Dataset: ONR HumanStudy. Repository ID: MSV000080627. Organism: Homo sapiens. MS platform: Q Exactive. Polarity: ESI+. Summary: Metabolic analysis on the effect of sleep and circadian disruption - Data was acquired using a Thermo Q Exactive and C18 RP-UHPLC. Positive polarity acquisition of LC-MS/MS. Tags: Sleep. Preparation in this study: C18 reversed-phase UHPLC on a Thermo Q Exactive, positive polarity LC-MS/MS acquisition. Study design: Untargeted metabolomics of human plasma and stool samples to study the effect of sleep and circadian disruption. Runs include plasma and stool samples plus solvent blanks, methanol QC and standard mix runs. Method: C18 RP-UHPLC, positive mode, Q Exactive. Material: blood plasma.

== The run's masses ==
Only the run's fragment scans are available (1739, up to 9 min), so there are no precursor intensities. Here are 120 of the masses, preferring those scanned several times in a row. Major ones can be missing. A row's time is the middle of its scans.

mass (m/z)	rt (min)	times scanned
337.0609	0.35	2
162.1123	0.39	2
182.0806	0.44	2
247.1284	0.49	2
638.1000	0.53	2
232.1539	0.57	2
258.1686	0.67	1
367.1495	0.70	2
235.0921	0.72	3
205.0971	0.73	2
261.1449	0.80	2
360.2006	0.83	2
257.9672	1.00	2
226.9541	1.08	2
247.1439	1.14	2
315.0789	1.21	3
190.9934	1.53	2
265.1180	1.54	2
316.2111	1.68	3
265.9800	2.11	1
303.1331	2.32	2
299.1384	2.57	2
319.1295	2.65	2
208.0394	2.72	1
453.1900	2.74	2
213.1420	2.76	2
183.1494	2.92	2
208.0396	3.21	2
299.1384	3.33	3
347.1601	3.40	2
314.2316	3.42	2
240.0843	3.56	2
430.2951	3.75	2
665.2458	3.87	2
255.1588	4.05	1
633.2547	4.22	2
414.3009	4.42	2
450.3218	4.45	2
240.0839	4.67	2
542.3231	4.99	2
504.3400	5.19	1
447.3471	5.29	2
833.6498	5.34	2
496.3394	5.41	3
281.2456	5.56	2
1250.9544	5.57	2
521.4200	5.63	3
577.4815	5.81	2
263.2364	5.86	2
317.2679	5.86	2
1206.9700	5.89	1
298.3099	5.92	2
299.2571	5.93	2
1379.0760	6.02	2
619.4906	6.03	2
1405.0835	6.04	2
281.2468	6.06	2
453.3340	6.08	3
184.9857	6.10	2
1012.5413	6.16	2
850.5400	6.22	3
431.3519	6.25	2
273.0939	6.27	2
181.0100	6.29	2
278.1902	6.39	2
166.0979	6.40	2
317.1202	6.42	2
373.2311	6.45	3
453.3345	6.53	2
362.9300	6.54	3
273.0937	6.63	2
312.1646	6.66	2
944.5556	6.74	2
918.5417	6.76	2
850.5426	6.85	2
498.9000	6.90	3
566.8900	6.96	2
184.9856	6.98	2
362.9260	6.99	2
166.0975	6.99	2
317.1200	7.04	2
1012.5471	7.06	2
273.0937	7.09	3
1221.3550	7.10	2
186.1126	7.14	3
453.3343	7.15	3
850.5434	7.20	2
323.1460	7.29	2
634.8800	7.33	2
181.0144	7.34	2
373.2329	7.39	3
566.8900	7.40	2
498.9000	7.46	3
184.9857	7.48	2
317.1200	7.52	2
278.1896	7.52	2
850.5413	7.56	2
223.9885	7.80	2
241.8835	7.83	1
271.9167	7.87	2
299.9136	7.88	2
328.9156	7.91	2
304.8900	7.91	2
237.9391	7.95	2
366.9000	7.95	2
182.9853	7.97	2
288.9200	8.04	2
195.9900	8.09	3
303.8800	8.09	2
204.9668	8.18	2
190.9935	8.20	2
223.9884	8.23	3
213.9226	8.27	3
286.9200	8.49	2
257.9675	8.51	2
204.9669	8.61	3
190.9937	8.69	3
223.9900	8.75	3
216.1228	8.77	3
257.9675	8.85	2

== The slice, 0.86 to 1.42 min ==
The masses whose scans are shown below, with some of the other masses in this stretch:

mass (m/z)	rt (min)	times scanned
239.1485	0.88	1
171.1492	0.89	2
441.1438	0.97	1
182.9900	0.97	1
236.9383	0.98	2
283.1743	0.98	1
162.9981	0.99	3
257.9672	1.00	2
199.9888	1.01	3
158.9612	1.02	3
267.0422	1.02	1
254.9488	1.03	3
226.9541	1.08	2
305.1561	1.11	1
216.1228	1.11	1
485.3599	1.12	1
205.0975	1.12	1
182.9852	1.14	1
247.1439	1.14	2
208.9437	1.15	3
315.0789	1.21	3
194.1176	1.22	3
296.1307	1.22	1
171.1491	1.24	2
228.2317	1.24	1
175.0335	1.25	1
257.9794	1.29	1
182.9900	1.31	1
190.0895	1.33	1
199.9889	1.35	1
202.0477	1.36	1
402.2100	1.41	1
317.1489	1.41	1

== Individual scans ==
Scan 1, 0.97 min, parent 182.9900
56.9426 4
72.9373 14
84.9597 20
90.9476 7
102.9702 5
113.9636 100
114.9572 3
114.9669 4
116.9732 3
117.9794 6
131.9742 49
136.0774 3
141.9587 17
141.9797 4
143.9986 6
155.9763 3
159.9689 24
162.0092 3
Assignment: Reads as inorganic or metal-containing ion.

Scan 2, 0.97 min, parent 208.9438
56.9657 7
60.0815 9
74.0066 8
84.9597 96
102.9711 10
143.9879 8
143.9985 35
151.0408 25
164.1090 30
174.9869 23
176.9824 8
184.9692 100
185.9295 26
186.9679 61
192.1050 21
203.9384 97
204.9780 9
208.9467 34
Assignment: Reads as inorganic or metal-containing ion.

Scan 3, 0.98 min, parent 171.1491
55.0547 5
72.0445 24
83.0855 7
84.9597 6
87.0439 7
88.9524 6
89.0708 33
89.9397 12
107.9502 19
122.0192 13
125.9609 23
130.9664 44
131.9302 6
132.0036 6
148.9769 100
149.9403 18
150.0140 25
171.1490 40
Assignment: Best ion formula, uncertain: C9H19N2O+. This scan alone may not settle the call. Some main peaks are unassigned, so the spectrum may be mixed.

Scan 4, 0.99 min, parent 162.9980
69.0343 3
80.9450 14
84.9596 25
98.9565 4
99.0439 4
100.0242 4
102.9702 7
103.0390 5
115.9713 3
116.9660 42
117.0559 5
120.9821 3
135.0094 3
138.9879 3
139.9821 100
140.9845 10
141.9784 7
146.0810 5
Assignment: Reads as inorganic or metal-containing ion. This scan alone may not settle the call.

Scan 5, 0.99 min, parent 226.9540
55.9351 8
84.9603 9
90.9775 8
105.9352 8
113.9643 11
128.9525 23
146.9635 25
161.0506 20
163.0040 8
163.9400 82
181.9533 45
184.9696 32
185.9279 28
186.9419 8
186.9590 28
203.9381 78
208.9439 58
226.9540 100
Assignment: Reads as salt cluster ion.

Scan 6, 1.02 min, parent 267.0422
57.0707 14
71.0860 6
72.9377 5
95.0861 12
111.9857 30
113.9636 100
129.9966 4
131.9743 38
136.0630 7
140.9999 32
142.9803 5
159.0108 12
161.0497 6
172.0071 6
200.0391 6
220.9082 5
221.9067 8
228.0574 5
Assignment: Probably not a sample metabolite as such: iron adduct ion, FeC10H15N2O3+.

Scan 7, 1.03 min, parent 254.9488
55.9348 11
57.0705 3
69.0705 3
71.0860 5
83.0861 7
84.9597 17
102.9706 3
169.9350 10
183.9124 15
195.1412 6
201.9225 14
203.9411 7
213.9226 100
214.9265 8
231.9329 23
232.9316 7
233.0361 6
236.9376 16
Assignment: Reads as inorganic or metal-containing ion.

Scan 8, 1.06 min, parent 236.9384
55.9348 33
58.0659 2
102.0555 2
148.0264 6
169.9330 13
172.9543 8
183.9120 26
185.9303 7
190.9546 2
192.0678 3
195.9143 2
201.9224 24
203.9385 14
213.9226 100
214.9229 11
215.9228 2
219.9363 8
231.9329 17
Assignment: Reads as inorganic or metal-containing ion.

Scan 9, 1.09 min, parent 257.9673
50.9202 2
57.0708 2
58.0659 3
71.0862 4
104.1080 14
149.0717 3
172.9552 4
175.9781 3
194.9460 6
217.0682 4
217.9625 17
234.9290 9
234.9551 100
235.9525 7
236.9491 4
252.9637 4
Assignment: Reads as inorganic or metal-containing ion.

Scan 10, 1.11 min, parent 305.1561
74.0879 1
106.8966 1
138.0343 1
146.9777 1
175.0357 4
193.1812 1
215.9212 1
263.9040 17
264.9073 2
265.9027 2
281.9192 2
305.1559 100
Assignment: The ion is C12H26NaO7+. Another ion of the same compound would help confirm this.

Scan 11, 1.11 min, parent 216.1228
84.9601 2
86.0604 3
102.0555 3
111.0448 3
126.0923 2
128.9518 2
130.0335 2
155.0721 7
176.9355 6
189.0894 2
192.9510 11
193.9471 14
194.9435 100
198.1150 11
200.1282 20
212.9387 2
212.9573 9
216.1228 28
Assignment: The ion is C10H18NO4+. This scan alone may not settle the call. Some main peaks are unassigned, so the spectrum may be mixed.

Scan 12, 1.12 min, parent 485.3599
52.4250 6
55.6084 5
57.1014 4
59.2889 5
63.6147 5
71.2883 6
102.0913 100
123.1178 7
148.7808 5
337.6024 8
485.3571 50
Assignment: Best ion formula, uncertain: C26H49N2O6+.
Structure candidates for C26H48N2O6 [M+H]+, most likely first:
CC1(C)CC(C(CC(=O)O)(C(=O)O)C2CC(C)(C)N(CCO)C(C)(C)C2)CC(C)(C)N1CCO 0.06
CC1(C)CC(OC(=O)CCC(=O)OC2CC(C)(C)N(CCO)C(C)(C)C2)CC(C)(C)N1CCO 0.06
CC(O)N1C(C)(C)CC(OC(=O)CCC(=O)OC2CC(C)(C)N(C(C)O)C(C)(C)C2)CC1(C)C 0.04
CC(O)N1C(C)(C)CC(C(CC(=O)O)(C(=O)O)C2CC(C)(C)N(C(C)O)C(C)(C)C2)CC1(C)C 0.03
something else 0.81
Peak assignments:
m/z 485.3571 C26H49N2O6+ precursor
m/z 102.0913 C5H12NO+

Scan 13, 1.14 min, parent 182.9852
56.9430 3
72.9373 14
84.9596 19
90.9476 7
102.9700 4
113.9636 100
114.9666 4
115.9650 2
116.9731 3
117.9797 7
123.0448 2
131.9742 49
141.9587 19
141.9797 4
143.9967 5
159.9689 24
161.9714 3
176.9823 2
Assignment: Reads as inorganic or metal-containing ion.

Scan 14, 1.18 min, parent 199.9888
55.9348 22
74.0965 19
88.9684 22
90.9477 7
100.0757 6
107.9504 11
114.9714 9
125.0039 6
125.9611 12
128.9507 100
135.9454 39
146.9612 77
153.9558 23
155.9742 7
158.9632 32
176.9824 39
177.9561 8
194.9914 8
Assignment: Reads as inorganic or metal-containing ion.

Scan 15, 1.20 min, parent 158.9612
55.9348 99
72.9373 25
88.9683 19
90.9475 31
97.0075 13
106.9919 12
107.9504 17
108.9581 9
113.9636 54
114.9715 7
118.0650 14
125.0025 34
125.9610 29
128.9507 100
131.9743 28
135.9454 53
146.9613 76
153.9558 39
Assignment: Reads as inorganic or metal-containing ion.

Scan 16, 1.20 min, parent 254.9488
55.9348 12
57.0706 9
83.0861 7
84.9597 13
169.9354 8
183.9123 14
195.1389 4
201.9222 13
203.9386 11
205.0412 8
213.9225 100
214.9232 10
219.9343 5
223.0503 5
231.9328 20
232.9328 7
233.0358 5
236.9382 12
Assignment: Reads as inorganic or metal-containing ion.

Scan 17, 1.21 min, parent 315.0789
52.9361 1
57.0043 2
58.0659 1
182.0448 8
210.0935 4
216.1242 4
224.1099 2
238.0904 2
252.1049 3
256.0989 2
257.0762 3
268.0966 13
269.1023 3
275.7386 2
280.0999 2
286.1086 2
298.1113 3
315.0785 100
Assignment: The ion is C10H16N2NaO8+. This scan alone may not settle the call.

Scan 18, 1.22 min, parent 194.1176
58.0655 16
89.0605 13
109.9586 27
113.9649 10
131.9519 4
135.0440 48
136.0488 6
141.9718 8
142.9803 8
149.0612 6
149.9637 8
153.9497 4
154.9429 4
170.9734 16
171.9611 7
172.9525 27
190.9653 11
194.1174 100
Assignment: Best ion formula, uncertain: C11H16NO2+.

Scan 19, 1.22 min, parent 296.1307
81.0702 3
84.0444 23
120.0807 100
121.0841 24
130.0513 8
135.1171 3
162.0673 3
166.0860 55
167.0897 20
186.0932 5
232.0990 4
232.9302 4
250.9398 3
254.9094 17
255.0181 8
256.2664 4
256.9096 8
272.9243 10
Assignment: Fragments with one fitting formula: 120.0807 C8H10N+, 84.0444 C4H6NO+. Often a marker: 120.0807 (phenylalanine immonium), 84.0444 (glutamate or glutamine fragment); isomers are possible. Candidate ion formulas, none certain: C15H22NO3S+, score 0.20. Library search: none.

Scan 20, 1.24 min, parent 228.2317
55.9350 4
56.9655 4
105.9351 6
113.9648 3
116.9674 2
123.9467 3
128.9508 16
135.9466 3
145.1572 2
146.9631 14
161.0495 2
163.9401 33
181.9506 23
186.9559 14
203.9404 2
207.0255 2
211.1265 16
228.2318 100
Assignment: Reads as inorganic or metal-containing ion. This scan alone may not settle the call.

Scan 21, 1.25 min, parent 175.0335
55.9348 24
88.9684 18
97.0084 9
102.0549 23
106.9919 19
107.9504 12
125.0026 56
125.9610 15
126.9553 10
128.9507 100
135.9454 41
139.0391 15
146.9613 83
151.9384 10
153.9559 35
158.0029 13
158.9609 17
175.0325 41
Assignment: Formula: undetermined. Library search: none.

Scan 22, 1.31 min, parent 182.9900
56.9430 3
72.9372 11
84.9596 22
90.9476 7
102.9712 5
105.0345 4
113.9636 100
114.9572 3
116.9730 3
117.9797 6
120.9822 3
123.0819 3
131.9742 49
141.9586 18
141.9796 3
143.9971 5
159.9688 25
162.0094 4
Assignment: Reads as inorganic or metal-containing ion.

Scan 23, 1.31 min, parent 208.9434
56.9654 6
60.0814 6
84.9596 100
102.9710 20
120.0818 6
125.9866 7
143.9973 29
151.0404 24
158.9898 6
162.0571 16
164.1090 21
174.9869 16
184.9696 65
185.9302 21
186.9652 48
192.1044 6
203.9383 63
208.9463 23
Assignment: Reads as inorganic or metal-containing ion.

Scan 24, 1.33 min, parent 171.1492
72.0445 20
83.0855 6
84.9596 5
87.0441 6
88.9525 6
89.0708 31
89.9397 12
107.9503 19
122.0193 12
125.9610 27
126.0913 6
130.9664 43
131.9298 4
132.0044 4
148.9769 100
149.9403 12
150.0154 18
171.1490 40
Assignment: Best ion formula, uncertain: C9H19N2O+. This scan alone may not settle the call. Some main peaks are unassigned, so the spectrum may be mixed.

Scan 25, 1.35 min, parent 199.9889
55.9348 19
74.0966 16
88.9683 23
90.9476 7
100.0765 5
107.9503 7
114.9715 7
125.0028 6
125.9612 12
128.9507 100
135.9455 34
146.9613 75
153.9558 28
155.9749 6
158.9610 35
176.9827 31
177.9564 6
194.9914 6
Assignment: Reads as inorganic or metal-containing ion.

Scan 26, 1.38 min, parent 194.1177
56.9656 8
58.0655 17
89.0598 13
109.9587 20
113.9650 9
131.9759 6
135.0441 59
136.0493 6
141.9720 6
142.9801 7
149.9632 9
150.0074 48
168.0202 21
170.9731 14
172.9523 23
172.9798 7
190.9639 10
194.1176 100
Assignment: Best ion formula, uncertain: C11H16NO2+.

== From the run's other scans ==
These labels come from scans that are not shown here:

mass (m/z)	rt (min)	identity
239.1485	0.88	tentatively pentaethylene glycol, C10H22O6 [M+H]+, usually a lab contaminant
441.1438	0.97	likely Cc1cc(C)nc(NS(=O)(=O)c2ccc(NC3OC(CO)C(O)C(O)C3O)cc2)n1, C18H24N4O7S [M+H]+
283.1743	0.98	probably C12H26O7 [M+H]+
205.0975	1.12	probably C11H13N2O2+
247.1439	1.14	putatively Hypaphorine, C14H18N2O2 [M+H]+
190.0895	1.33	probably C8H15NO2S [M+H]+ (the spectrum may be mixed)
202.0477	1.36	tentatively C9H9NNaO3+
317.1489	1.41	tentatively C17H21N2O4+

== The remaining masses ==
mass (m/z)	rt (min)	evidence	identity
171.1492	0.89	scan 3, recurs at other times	tentatively C9H19N2O+ (the spectrum may be mixed) (perhaps background, or a peak's tail)
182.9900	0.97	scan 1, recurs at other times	probably an inorganic or metal-containing ion (perhaps background, or a peak's tail)
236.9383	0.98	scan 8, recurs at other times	probably an inorganic or metal-containing ion (perhaps background, or a peak's tail)
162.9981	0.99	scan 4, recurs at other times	probably an inorganic or metal-containing ion (perhaps background, or a peak's tail)
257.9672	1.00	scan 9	probably an inorganic or metal-containing ion
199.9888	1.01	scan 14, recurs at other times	probably an inorganic or metal-containing ion (perhaps background, or a peak's tail)
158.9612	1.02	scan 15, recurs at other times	probably an inorganic or metal-containing ion (perhaps background, or a peak's tail)
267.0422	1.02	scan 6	probably an iron adduct ion
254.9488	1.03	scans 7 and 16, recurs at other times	probably an inorganic or metal-containing ion (perhaps background, or a peak's tail)
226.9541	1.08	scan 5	probably a salt cluster ion
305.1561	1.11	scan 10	probably C12H26NaO7+
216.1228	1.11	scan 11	probably C10H18NO4+ (the spectrum may be mixed)
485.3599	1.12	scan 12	tentatively C26H49N2O6+
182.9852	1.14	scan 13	probably an inorganic or metal-containing ion
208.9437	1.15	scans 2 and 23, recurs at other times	probably an inorganic or metal-containing ion (perhaps background, or a peak's tail)
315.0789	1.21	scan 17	probably C10H16N2NaO8+
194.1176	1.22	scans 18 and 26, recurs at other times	tentatively C11H16NO2+ (perhaps background, or a peak's tail)
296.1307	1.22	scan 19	unassigned
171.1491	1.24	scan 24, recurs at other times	tentatively C9H19N2O+ (the spectrum may be mixed) (perhaps background, or a peak's tail)
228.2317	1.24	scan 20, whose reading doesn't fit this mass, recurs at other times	unassigned (perhaps background, or a peak's tail)
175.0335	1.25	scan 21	unassigned
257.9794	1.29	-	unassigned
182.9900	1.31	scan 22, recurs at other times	probably an inorganic or metal-containing ion (perhaps background, or a peak's tail)
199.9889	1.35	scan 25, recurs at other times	probably an inorganic or metal-containing ion (perhaps background, or a peak's tail)
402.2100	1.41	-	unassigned